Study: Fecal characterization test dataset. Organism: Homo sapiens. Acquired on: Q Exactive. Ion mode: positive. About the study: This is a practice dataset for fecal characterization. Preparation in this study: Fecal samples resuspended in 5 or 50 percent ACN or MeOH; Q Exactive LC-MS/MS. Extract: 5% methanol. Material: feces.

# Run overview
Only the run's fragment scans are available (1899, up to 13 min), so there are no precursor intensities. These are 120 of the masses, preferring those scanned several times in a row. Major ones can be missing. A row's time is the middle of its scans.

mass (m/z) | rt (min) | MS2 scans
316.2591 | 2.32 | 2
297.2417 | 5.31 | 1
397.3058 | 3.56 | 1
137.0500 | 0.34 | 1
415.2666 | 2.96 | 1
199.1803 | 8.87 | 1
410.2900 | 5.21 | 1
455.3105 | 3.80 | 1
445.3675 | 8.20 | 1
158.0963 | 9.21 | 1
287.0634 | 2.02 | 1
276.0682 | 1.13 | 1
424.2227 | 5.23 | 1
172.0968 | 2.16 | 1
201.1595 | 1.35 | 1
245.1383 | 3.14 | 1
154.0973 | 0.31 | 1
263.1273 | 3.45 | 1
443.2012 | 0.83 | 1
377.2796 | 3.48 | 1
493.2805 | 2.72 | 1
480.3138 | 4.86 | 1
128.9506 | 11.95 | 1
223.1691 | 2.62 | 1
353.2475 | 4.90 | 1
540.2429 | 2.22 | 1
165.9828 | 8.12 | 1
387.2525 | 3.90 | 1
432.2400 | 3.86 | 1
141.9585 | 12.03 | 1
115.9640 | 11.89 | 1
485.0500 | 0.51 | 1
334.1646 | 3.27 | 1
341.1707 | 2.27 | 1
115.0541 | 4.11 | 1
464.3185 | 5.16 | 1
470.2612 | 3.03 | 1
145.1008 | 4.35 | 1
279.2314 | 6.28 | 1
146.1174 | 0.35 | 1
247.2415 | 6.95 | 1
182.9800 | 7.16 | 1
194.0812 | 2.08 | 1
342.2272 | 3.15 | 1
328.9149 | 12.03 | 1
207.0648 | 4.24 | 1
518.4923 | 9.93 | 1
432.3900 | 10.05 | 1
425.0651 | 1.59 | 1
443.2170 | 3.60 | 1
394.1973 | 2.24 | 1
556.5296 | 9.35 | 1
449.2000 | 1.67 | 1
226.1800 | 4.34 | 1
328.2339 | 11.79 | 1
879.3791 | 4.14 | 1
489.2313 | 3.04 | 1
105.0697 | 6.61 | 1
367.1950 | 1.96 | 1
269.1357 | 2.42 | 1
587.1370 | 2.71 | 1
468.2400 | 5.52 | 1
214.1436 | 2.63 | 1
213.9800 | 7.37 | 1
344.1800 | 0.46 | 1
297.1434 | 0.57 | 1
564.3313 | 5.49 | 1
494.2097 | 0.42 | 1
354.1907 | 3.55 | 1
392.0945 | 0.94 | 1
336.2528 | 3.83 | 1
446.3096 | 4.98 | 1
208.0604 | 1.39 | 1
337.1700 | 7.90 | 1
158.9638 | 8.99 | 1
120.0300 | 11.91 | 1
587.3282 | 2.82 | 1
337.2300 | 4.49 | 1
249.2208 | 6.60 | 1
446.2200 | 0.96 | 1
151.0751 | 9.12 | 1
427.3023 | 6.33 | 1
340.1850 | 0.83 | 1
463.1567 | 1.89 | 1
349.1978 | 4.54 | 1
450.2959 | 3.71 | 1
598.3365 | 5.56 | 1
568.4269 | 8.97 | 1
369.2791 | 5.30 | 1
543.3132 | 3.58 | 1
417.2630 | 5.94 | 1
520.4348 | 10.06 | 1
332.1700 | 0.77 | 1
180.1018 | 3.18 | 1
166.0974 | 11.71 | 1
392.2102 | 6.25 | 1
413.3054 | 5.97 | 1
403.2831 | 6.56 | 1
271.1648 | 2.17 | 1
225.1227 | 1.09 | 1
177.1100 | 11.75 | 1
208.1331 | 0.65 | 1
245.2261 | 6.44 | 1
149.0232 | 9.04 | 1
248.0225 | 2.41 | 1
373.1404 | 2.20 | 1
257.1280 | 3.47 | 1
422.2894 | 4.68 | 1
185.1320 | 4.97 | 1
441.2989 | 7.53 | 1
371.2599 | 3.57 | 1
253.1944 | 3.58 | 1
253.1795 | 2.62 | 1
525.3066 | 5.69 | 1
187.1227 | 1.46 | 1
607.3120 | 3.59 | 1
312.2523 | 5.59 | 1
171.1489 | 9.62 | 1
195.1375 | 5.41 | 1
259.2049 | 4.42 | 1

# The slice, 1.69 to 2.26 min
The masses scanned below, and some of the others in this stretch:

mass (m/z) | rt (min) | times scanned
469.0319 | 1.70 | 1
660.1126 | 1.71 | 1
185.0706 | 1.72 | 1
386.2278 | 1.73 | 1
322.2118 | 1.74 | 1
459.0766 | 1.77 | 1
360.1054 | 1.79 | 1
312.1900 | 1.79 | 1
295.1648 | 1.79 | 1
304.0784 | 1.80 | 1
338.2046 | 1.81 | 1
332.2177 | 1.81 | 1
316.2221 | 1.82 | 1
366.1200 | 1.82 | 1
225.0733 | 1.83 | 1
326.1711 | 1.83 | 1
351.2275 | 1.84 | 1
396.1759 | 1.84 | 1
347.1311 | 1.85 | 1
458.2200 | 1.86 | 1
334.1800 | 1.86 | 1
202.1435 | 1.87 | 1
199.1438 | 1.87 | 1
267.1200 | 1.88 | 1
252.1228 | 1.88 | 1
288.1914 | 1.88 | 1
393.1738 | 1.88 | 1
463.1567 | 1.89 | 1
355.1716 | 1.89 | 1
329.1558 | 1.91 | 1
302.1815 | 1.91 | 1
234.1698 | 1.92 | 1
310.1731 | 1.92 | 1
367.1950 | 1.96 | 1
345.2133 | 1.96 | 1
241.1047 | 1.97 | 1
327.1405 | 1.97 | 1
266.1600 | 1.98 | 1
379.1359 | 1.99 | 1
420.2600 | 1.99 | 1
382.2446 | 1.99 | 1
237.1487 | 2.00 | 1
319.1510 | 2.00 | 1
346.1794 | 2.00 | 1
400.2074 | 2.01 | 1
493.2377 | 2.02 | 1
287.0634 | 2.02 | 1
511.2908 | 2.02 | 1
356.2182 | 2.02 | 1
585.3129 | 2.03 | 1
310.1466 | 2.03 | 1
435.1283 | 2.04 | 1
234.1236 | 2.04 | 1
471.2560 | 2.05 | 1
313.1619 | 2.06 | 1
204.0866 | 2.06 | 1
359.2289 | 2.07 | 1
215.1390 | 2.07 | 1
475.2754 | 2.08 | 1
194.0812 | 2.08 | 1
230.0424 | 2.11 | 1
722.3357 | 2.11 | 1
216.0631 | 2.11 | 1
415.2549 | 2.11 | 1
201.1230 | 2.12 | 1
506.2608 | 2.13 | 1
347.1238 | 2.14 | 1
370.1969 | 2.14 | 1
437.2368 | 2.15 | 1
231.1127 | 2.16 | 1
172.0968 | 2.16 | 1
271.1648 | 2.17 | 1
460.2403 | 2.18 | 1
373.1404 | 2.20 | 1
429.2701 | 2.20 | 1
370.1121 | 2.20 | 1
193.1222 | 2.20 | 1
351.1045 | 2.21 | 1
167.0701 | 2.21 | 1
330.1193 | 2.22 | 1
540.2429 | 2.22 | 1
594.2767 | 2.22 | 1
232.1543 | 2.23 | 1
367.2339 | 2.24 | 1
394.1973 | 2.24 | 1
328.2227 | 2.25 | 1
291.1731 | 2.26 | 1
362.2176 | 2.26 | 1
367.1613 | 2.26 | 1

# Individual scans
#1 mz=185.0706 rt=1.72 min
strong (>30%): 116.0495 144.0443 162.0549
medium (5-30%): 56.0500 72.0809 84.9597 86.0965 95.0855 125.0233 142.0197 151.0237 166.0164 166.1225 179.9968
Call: Low-mass fragments fit 116.0495 C8H6N+, 95.0855 C7H11+, 72.0809 C4H10N+, 56.0500 C3H6N+. No confident formula. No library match.

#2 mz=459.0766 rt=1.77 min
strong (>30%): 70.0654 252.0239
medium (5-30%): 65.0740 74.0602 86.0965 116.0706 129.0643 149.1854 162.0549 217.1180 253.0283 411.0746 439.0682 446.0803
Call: Precursor loses CH4S to 411.0746. Low-mass fragments fit 116.0706 C5H10NO2+, 86.0965 C5H12N+, 74.0602 C3H8NO+, 70.0654 C4H8N+. No confident formula. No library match.

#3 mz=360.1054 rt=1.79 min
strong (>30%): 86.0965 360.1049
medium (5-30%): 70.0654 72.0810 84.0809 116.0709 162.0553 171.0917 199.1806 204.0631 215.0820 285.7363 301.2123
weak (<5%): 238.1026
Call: Low-mass fragments fit 171.0917 C11H11N2+, 116.0709 C5H10NO2+, 86.0965 C5H12N+, 84.0809 C5H10N+, 72.0810 C4H10N+, 70.0654 C4H8N+. Ranked ion formulas (unconfirmed): C14H14N7O5+ 0.09. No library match.

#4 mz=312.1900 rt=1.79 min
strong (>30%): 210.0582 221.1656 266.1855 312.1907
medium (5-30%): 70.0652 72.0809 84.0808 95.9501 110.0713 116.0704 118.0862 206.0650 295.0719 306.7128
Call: Precursor loses CH2O2 to 266.1855. Low-mass fragments fit 118.0862 C5H12NO2+, 116.0704 C5H10NO2+, 110.0713 C5H8N3+, 84.0808 C5H10N+, 72.0809 C4H10N+, 70.0652 C4H8N+. No confident formula. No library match.

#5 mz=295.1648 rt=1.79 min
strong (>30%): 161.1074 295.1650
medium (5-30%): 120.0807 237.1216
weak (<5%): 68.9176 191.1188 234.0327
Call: [M+H]+ of C15H22N2O4; probably H-Tyr-Leu-OH, CC(C)CC(NC(=O)C(N)Cc1ccc(O)cc1)C(=O)O or a near isomer. A better scan would help confirm this. Confidence 0.87.
Assigned peaks:
- m/z 120.0807 C8H10N+
- m/z 161.1074 C10H13N2+
- m/z 295.1650 C15H23N2O4+ (precursor)
Possible structures for C15H22N2O4 [M+H]+ (probability):
- H-Tyr-Leu-OH, CC(C)CC(NC(=O)C(N)Cc1ccc(O)cc1)C(=O)O 0.36
- H-Tyr-Ile-OH, CCC(C)C(NC(=O)C(N)Cc1ccc(O)cc1)C(=O)O 0.08
- none of these 0.56

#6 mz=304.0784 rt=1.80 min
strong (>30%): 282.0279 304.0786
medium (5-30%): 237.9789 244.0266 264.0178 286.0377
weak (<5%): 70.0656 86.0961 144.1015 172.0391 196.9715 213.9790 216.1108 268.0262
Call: Low-mass fragments fit 144.1015 C7H14NO2+, 86.0961 C5H12N+, 70.0656 C4H8N+. No confident formula. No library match.

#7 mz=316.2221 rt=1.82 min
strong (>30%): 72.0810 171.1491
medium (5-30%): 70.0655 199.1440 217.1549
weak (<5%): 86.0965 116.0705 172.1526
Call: [M+H]+ of C15H29N3O4; probably CC(C)C(N)C(=O)NC(C(=O)NC(C(=O)O)C(C)C)C(C)C or a near isomer. Confidence 0.72.
Assigned peaks:
- m/z 70.0655 C4H8N+
- m/z 72.0810 C4H10N+
- m/z 171.1491 C9H19N2O+
- m/z 199.1440 C10H19N2O2+
- m/z 217.1549 C10H21N2O3+ (C5H9NO lost)

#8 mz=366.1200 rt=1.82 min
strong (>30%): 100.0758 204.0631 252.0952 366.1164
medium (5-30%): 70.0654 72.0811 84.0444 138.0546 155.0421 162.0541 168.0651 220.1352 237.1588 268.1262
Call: Low-mass fragments fit 168.0651 C8H10NO3+, 138.0546 C7H8NO2+, 100.0758 C5H10NO+, 84.0444 C4H6NO+, 72.0811 C4H10N+, 70.0654 C4H8N+. No confident formula. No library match.

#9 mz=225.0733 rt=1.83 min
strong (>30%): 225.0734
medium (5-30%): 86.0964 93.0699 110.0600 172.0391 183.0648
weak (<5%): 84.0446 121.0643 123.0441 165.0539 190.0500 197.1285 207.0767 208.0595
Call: Low-mass fragments fit 121.0643 C8H9O+, 93.0699 C7H9+, 84.0446 C4H6NO+. No confident formula. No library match.

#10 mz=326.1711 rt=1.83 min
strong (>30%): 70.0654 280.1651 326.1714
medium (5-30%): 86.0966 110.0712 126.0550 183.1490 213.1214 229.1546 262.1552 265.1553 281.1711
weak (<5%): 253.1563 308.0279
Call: C15H24N3O5+; most likely C15H23N3O5 as [M+H]+. No structure assigned. Confidence 0.83.
Assigned peaks:
- m/z 70.0654 C4H8N+
- m/z 86.0966 C5H12N+
- m/z 110.0712 C5H8N3+
- m/z 126.0550 C6H8NO2+
- m/z 183.1490 C10H19N2O+
- m/z 229.1546 C11H21N2O3+ (C4H3NO2 lost)
- m/z 262.1552 C14H20N3O2+ (CH2O2 + H2O lost)
- m/z 265.1553 C14H21N2O3+ (CH3NO2 lost)
- m/z 280.1651 C14H22N3O3+ (CH2O2 lost)
- m/z 326.1714 C15H24N3O5+ (precursor)

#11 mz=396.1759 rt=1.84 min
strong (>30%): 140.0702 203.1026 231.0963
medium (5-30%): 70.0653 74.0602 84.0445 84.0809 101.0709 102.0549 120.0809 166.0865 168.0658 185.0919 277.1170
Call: Tentatively Thr-Glu-Phe, CC(O)C(N)C(=O)NC(CCC(=O)O)C(=O)NC(Cc1ccccc1)C(=O)O or a related isomer (C18H25N3O7, [M+H]+). Confidence 0.67.
Assigned peaks:
- m/z 70.0653 C4H8N+
- m/z 74.0602 C3H8NO+
- m/z 84.0445 C4H6NO+
- m/z 84.0809 C5H10N+
- m/z 101.0709 C4H9N2O+
- m/z 102.0549 C4H8NO2+
- m/z 120.0809 C8H10N+
- m/z 140.0702 C7H10NO2+
- m/z 166.0865 C9H12NO2+
- m/z 168.0658 C8H10NO3+
- m/z 185.0919 C8H13N2O3+
- m/z 203.1026 C8H15N2O4+

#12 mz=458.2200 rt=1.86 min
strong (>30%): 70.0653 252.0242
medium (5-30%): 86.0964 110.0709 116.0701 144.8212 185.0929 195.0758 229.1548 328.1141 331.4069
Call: Low-mass fragments fit 116.0701 C5H10NO2+, 110.0709 C5H8N3+, 86.0964 C5H12N+, 70.0653 C4H8N+. No confident formula. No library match.

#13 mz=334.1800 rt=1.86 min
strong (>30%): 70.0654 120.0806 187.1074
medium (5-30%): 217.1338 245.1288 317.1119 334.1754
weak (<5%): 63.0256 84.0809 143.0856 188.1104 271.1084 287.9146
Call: Low-mass fragments fit 120.0806 C8H10N+, 70.0654 C4H8N+. No confident formula. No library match.

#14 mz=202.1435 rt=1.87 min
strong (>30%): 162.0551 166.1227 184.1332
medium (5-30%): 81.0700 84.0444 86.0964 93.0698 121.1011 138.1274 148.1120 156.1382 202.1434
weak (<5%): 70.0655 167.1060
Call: C10H20NO3+; most likely C10H19NO3 as [M+H]+. No structure assigned. Confidence 0.80.
Assigned peaks:
- m/z 81.0700 C6H9+
- m/z 84.0444 C4H6NO+
- m/z 86.0964 C5H12N+
- m/z 93.0698 C7H9+
- m/z 121.1011 C9H13+
- m/z 138.1274 C9H16N+ (CH2O2 + H2O lost)
- m/z 148.1120 C10H14N+ (3 H2O lost)
- m/z 156.1382 C9H18NO+ (CH2O2 lost)
- m/z 166.1227 C10H16NO+ (2 H2O lost)
- m/z 167.1060 C10H15O2+ (H2O + NH3 lost)
- m/z 184.1332 C10H18NO2+ (H2O lost)
- m/z 202.1434 C10H20NO3+ (precursor)
Possible structures for C10H19NO3 [M+H]+ (probability):
- 10-amino-9-oxodecanoic acid, NCC(=O)CCCCCCCC(=O)O 0.10
- none of these 0.90

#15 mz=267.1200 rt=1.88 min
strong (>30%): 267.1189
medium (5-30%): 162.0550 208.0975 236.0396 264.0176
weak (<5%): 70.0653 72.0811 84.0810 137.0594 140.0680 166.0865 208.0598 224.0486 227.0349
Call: Low-mass fragments fit 84.0810 C5H10N+, 72.0811 C4H10N+, 70.0653 C4H8N+. No confident formula. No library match.

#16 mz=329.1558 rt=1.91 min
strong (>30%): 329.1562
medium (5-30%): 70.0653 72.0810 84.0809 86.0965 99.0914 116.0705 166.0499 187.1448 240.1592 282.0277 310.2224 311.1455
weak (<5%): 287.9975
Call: Precursor loses H2O to 311.1455. Ranked ion formulas (unconfirmed): C12H21N6O5+ 0.65. Top candidate: [M+H]+ of C12H20N6O5. If C12H21N6O5+: assigned ions: 311.1455 C12H19N6O4+, 187.1448 C9H19N2O2+, 166.0499 C8H8NO3+, 116.0705 C5H10NO2+, 99.0914 C5H11N2+, 86.0965 C5H12N+, 84.0809 C5H10N+, 72.0810 C4H10N+, 70.0653 C4H8N+. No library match.

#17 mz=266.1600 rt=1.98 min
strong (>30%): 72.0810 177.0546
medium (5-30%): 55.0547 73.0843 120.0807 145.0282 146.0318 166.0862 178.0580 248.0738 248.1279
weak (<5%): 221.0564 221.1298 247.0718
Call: Low-mass fragments fit 72.0810 C4H10N+, 55.0547 C4H7+. No confident formula. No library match.

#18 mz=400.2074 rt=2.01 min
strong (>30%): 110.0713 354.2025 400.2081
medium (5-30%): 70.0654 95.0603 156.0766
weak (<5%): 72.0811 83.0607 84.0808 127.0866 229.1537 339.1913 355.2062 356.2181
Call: C18H30N3O7+; most likely C18H29N3O7 as [M+H]+. No structure assigned. A better scan would help confirm this. Confidence 0.73.
Assigned peaks:
- m/z 70.0654 C4H8N+
- m/z 72.0811 C4H10N+
- m/z 83.0607 C4H7N2+
- m/z 84.0808 C5H10N+
- m/z 95.0603 C5H7N2+
- m/z 110.0713 C5H8N3+
- m/z 127.0866 C6H11N2O+
- m/z 156.0766 C6H10N3O2+
- m/z 229.1537 C11H21N2O3+
- m/z 339.1913 C17H27N2O5+ (CH3NO2 lost)
- m/z 354.2025 C17H28N3O5+ (CH2O2 lost)
- m/z 356.2181 C17H30N3O5+ (CO2 lost)
- m/z 400.2081 C18H30N3O7+ (precursor)
Possible structures for C18H29N3O7 [M+H]+ (probability):
- O=C(CCCCCCCC(=O)OCC(O)CO)NC(Cc1cnc[nH]1)C(=O)O (in silico) 0.09
- CCC(CO)(CO)COC(=O)CCCCC(=O)NC(Cc1cnc[nH]1)C(=O)O (in silico) 0.03
- none of these 0.88

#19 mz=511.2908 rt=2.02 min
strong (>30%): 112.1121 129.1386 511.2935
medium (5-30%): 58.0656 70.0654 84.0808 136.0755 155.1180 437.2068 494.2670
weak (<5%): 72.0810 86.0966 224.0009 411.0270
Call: Ranked ion formulas (unconfirmed): C28H39N4O5+ 0.70. Top candidate: [M+H]+ of C28H38N4O5. If C28H39N4O5+: assigned ions: 437.2068 C25H29N2O5+, 155.1180 C8H15N2O+, 136.0755 C8H10NO+, 129.1386 C7H17N2+, 112.1121 C7H14N+, 84.0808 C5H10N+, 72.0810 C4H10N+, 70.0654 C4H8N+, 58.0656 C3H8N+. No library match.

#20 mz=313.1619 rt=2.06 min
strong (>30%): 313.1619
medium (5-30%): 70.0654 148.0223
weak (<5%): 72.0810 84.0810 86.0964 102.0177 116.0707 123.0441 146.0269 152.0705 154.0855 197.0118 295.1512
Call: Precursor loses H2O to 295.1512. Low-mass fragments fit 152.0705 C8H10NO2+, 116.0707 C5H10NO2+, 86.0964 C5H12N+, 84.0810 C5H10N+, 72.0810 C4H10N+, 70.0654 C4H8N+. No confident formula. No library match.

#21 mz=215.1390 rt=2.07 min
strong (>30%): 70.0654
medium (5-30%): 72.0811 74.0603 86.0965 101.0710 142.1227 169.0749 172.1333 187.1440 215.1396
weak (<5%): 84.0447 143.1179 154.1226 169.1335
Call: C10H19N2O3+; most likely C10H18N2O3 as [M+H]+. No structure assigned. Confidence 0.77. Class: Carboxylic acids and derivatives.
Assigned peaks:
- m/z 70.0654 C4H8N+
- m/z 72.0811 C4H10N+
- m/z 74.0603 C3H8NO+
- m/z 86.0965 C5H12N+
- m/z 101.0710 C4H9N2O+
- m/z 142.1227 C8H16NO+ (C2H3NO2 lost)
- m/z 172.1333 C9H18NO2+ (HNCO lost)
- m/z 187.1440 C9H19N2O2+ (CO lost)
- m/z 215.1396 C10H19N2O3+ (precursor)
Possible structures for C10H18N2O3 [M+H]+ (probability):
- H-Pro-Val-OH, CC(C)C(NC(=O)C1CCCN1)C(=O)O 0.18
- CC(C)CC1NC(=O)C(C(C)O)NC1=O 0.05
- 3-butan-2-yl-6-(1-hydroxyethyl)piperazine-2,5-dione, CCC(C)C1NC(=O)C(C(C)O)NC1=O (in silico) 0.03
- none of these 0.74

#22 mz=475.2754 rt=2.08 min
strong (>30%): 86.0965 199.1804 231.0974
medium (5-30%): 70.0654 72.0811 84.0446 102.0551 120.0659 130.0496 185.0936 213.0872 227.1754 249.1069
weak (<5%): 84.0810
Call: Tentatively CCC(C)C(N)C(=O)NC(CC(C)C)C(=O)NC(C(=O)NC(CCC(=O)O)C(=O)O)C(C)O or a related isomer (C21H38N4O8, [M+H]+). Confidence 0.51.
Assigned peaks:
- m/z 70.0654 C4H8N+
- m/z 72.0811 C4H10N+
- m/z 84.0446 C4H6NO+
- m/z 84.0810 C5H10N+
- m/z 86.0965 C5H12N+
- m/z 102.0551 C4H8NO2+
- m/z 120.0659 C4H10NO3+
- m/z 130.0496 C5H8NO3+
- m/z 199.1804 C11H23N2O+
- m/z 213.0872 C9H13N2O4+
- m/z 227.1754 C12H23N2O2+
- m/z 231.0974 C9H15N2O5+

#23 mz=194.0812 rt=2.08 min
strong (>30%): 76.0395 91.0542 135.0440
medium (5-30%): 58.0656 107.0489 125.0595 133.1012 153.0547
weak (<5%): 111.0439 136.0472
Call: [M+H]+ of C10H11NO3, probably Phenylacetylglycine, O=C(O)CNC(=O)Cc1ccccc1. Confidence 0.90. Class: Carboxylic acids and derivatives.
Assigned peaks:
- m/z 58.0656 C3H8N+
- m/z 76.0395 C2H6NO2+
- m/z 91.0542 C7H7+ benzyl/tropylium
- m/z 107.0489 C7H7O+ (C3H5NO2 lost)
- m/z 111.0439 C6H7O2+ (C4H5NO lost)
- m/z 125.0595 C7H9O2+ (C3H3NO lost)
- m/z 135.0440 C8H7O2+ (C2H5NO lost)
- m/z 153.0547 C8H9O3+ (C2H3N lost)
Possible structures for C10H11NO3 [M+H]+ (probability):
- Phenylacetylglycine, O=C(O)CNC(=O)Cc1ccccc1 0.90
- none of these 0.10

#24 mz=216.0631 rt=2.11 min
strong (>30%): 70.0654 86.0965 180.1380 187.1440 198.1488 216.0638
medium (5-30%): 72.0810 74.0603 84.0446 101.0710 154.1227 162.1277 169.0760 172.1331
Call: Comes out with scan 23, and together they fit one molecule, C10H11NO3, as [M+H]+ there and [M+Na]+ here. The ion is then C10H11NNaO3+.

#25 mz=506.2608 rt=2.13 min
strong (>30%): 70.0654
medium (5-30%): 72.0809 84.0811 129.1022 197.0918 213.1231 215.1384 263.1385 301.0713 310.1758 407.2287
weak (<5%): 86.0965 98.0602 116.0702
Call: Ion formula probably C24H36N5O7+. Another ion of the same compound would help confirm this. Confidence 0.69.
Assigned peaks:
- m/z 70.0654 C4H8N+
- m/z 72.0809 C4H10N+
- m/z 84.0811 C5H10N+
- m/z 86.0965 C5H12N+
- m/z 98.0602 C5H8NO+
- m/z 116.0702 C5H10NO2+
- m/z 129.1022 C6H13N2O+
- m/z 197.0918 C9H13N2O3+
- m/z 213.1231 C10H17N2O3+
- m/z 215.1384 C10H19N2O3+
- m/z 263.1385 C14H19N2O3+
- m/z 301.0713 C16H13O6+
- m/z 310.1758 C15H24N3O4+
- m/z 407.2287 C20H31N4O5+ (C4H5NO2 lost)

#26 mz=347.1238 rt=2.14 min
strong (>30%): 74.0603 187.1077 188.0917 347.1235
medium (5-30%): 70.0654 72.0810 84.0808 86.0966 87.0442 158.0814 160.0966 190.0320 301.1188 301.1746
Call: Precursor loses CH2O2 to 301.1188. Ranked ion formulas (unconfirmed): C17H19N2O6+ 0.75. Top candidate: [M+H]+ of C17H18N2O6. If C17H19N2O6+: assigned product ions: 301.1188 C16H17N2O4+, 188.0917 C8H14NO4+, 160.0966 C7H14NO3+, 158.0814 C7H12NO3+, 87.0442 C4H7O2+, 86.0966 C5H12N+, 84.0808 C5H10N+, 74.0603 C3H8NO+, 72.0810 C4H10N+, 70.0654 C4H8N+. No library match.

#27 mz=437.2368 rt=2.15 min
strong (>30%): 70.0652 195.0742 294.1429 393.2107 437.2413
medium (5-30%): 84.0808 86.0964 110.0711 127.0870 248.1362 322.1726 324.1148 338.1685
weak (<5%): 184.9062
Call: Low-mass fragments fit 127.0870 C6H11N2O+, 110.0711 C5H8N3+, 86.0964 C5H12N+, 84.0808 C5H10N+, 70.0652 C4H8N+. No confident formula. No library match.

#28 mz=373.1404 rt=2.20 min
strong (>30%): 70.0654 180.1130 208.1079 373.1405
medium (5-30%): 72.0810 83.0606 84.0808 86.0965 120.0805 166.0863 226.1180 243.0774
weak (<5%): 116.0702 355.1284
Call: Low-mass fragments fit 166.0863 C9H12NO2+, 120.0805 C8H10N+, 116.0702 C5H10NO2+, 86.0965 C5H12N+, 84.0808 C5H10N+, 83.0606 C4H7N2+, 72.0810 C4H10N+, 70.0654 C4H8N+. No confident formula. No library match.

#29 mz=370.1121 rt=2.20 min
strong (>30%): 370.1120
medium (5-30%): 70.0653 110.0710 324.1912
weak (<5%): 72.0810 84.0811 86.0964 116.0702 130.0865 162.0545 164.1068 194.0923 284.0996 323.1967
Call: Low-mass fragments fit 164.1068 C10H14NO+, 130.0865 C6H12NO2+, 116.0702 C5H10NO2+, 110.0710 C5H8N3+, 86.0964 C5H12N+, 84.0811 C5H10N+, 72.0810 C4H10N+, 70.0653 C4H8N+. No confident formula. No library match.

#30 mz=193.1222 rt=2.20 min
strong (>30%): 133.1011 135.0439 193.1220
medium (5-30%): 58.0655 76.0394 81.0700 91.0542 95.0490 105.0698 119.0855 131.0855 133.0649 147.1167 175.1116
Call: The ion is C12H17O2+. Confidence 1.00.
Assigned peaks:
- m/z 81.0700 C6H9+
- m/z 91.0542 C7H7+
- m/z 95.0490 C6H7O+ (C6H10O lost)
- m/z 105.0698 C8H9+ (C4H8O2 lost)
- m/z 119.0855 C9H11+ (C3H6O2 lost)
- m/z 131.0855 C10H11+ (C2H6O2 lost)
- m/z 133.0649 C9H9O+ (C3H8O lost)
- m/z 133.1011 C10H13+ (C2H4O2 lost)
- m/z 135.0439 C8H7O2+ (C4H10 lost)
- m/z 147.1167 C11H15+ (CH2O2 lost)
- m/z 175.1116 C12H15O+ (H2O lost)
- m/z 193.1220 C12H17O2+ (precursor)

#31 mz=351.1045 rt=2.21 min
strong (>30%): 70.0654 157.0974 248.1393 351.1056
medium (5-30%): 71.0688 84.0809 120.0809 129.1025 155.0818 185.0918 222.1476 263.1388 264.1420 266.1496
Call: Low-mass fragments fit 157.0974 C7H13N2O2+, 155.0818 C7H11N2O2+, 129.1025 C6H13N2O+, 120.0809 C8H10N+, 84.0809 C5H10N+, 70.0654 C4H8N+. No confident formula. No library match.

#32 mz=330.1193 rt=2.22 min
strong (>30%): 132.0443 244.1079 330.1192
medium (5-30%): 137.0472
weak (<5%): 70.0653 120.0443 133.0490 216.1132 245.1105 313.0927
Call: Best formula C15H15N5O4 as [M+H]+; not identified further.
Assigned peaks:
- m/z 132.0443 C8H6NO+
- m/z 137.0472 C7H7NO2+•
- m/z 216.1132 C12H14N3O+
- m/z 244.1079 C13H14N3O2+ (C2H2N2O2 lost)
- m/z 330.1192 C15H16N5O4+ (precursor)

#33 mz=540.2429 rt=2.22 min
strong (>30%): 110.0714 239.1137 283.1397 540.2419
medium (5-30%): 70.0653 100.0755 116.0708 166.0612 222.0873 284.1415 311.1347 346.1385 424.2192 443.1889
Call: C25H35N5NaO7+; most likely C25H35N5O7 as [M+Na]+. No structure assigned. Confidence 0.90.
Assigned peaks:
- m/z 70.0653 C4H8N+
- m/z 100.0755 C5H10NO+
- m/z 110.0714 C5H8N3+
- m/z 116.0708 C5H10NO2+
- m/z 166.0612 C7H8N3O2+
- m/z 222.0873 C10H12N3O3+
- m/z 239.1137 C10H15N4O3+
- m/z 283.1397 C12H19N4O4+
- m/z 311.1347 C13H19N4O5+
- m/z 443.1889 C20H28N4NaO6+ (C5H7NO lost)
- m/z 540.2419 C25H35N5NaO7+ (precursor)
Possible structures for C25H35N5O7 [M+Na]+ (probability):
- O=C1CCC(C(=O)N2CCCC2C(=O)N2CCCC2C(=O)N2CCCC2C(=O)N2CCCC2C(=O)O)N1 (in silico) 0.17
- none of these 0.83

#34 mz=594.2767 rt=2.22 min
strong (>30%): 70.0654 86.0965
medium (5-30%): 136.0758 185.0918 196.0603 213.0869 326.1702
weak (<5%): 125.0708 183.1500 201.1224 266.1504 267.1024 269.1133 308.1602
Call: C27H40N5O10+; most likely C27H39N5O10 as [M+H]+. No structure assigned. Confidence 0.97. Class: Polypeptides.
Assigned peaks:
- m/z 70.0654 C4H8N+
- m/z 86.0965 C5H12N+
- m/z 125.0708 C6H9N2O+
- m/z 136.0758 C8H10NO+
- m/z 185.0918 C8H13N2O3+
- m/z 196.0603 C9H10NO4+
- m/z 201.1224 C9H17N2O3+
- m/z 213.0869 C9H13N2O4+
- m/z 326.1702 C15H24N3O5+
Possible structures for C27H39N5O10 [M+H]+ (probability):
- CCC(C)C(NC(=O)C1CCCN1C(=O)C(N)CC(=O)O)C(=O)NC(Cc1ccc(O)cc1)C(=O)NC(CO)C(=O)O (in silico) 0.19
- none of these 0.81

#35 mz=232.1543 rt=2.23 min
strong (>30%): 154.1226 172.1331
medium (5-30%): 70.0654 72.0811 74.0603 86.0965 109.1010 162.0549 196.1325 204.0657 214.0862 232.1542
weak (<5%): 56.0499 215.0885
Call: The ion is C11H22NO4+. Confidence 0.92.
Assigned peaks:
- m/z 56.0499 C3H6N+
- m/z 70.0654 C4H8N+
- m/z 72.0811 C4H10N+
- m/z 74.0603 C3H8NO+
- m/z 86.0965 C5H12N+
- m/z 109.1010 C8H13+
- m/z 154.1226 C9H16NO+ (C2H6O3 lost)
- m/z 172.1331 C9H18NO2+ (C2H4O2 lost)
- m/z 196.1325 C11H18NO2+ (2 H2O lost)
- m/z 232.1542 C11H22NO4+ (precursor)

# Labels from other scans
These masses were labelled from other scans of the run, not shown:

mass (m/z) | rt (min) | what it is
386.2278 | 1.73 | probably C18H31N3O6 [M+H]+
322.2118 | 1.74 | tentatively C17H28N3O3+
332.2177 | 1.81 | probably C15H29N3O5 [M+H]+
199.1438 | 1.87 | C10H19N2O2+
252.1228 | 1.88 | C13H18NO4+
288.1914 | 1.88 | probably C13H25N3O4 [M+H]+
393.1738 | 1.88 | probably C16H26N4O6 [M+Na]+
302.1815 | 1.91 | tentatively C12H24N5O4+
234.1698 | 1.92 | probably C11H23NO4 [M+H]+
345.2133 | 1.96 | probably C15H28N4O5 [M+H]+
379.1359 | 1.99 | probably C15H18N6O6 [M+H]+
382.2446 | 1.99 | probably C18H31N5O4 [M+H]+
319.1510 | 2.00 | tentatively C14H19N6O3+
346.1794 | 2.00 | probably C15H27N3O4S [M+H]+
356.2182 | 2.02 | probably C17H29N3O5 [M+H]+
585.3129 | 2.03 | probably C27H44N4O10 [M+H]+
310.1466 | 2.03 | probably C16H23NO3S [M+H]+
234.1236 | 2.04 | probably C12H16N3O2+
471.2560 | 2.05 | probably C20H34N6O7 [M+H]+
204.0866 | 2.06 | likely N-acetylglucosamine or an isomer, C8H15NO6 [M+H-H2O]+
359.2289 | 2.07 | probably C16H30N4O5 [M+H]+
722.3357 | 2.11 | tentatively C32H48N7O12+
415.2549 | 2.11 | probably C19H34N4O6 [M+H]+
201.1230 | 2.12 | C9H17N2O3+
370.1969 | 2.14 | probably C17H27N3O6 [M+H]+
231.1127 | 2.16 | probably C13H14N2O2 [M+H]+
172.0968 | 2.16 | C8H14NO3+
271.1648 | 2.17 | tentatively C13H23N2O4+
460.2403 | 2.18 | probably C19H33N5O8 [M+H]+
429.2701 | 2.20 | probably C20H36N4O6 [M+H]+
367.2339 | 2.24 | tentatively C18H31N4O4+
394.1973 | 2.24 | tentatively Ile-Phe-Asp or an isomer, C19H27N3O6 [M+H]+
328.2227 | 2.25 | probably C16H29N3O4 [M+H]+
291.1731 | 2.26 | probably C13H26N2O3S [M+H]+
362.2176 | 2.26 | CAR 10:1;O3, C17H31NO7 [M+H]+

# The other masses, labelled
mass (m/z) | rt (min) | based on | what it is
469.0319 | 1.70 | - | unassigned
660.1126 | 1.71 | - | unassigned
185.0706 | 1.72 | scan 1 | unassigned
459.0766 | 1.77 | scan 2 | unassigned
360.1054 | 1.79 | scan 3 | unassigned
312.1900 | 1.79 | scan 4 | unassigned
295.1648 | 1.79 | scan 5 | likely H-Tyr-Leu-OH or an isomer, C15H22N2O4 [M+H]+
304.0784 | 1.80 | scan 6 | unassigned
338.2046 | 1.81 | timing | probably [M+Na]+ of the molecule that gives 316.2221 (likely CC(C)C(N)C(=O)NC(C(=O)NC(C(=O)O)C(C)C)C(C)C or an isomer)
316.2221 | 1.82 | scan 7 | likely CC(C)C(N)C(=O)NC(C(=O)NC(C(=O)O)C(C)C)C(C)C or an isomer, C15H29N3O4 [M+H]+
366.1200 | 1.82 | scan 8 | unassigned
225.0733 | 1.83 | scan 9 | unassigned
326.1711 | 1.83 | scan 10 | probably C15H23N3O5 [M+H]+
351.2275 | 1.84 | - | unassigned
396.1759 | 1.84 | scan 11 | tentatively Thr-Glu-Phe or an isomer, C18H25N3O7 [M+H]+
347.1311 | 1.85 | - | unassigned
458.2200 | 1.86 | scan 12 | unassigned
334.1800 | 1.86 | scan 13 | unassigned
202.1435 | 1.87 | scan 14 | probably C10H19NO3 [M+H]+
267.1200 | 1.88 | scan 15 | unassigned
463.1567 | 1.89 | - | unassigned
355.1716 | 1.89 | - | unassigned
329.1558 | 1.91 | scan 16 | unassigned
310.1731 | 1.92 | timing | probably [M+Na]+ of the molecule that gives 288.1914 (C13H25N3O4)
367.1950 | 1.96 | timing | probably [M+Na]+ of the molecule that gives 345.2133 (C15H28N4O5)
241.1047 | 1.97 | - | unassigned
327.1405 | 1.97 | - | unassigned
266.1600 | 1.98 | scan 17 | unassigned
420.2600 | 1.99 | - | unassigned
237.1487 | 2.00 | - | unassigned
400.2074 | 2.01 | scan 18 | probably C18H29N3O7 [M+H]+
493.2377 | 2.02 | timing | probably [M+Na]+ of the molecule that gives 471.2560 (C20H34N6O7)
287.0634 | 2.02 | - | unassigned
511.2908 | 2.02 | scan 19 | unassigned
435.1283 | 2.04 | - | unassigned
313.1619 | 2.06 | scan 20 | unassigned
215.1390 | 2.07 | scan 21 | probably C10H18N2O3 [M+H]+
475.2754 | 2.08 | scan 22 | tentatively CCC(C)C(N)C(=O)NC(CC(C)C)C(=O)NC(C(=O)NC(CCC(=O)O)C(=O)O)C(C)O or an isomer, C21H38N4O8 [M+H]+
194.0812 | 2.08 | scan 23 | likely Phenylacetylglycine, C10H11NO3 [M+H]+
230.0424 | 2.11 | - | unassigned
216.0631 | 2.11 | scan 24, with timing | probably [M+Na]+ of the molecule that gives 194.0812 (likely Phenylacetylglycine)
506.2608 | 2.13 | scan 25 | tentatively C24H36N5O7+
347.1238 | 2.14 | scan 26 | unassigned
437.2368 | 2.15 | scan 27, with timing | probably [M+Na]+ of the molecule that gives 415.2549 (C19H34N4O6)
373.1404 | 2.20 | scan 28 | unassigned
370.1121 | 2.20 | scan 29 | unassigned
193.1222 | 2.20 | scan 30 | C12H17O2+
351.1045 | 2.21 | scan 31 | unassigned
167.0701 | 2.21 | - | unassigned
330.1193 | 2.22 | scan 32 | probably C15H15N5O4 [M+H]+
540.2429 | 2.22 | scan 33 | probably C25H35N5O7 [M+Na]+
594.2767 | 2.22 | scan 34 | probably C27H39N5O10 [M+H]+
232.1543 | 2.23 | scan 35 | C11H22NO4+
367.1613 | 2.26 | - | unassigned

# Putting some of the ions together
- At 1.82 min, 2 masses probably come from one molecule, likely CC(C)C(N)C(=O)NC(C(=O)NC(C(=O)O)C(C)C)C(C)C or an isomer (C15H29N3O4): 316.2221 [M+H]+ and 338.2046 [M+Na]+.
- At 1.88 min, 2 masses probably come from one molecule, C13H25N3O4: 288.1914 [M+H]+ and 310.1731 [M+Na]+.
- At 1.96 min, 2 masses probably come from one molecule, C15H28N4O5: 345.2133 [M+H]+ and 367.1950 [M+Na]+.
- At 2.05 min, 2 masses probably come from one molecule, C20H34N6O7: 471.2560 [M+H]+ and 493.2377 [M+Na]+.
- At 2.08 min, 2 masses probably come from one molecule, likely Phenylacetylglycine (C10H11NO3): 194.0812 [M+H]+ and 216.0631 [M+Na]+.
- At 2.11 min, 2 masses probably come from one molecule, C19H34N4O6: 415.2549 [M+H]+ and 437.2368 [M+Na]+.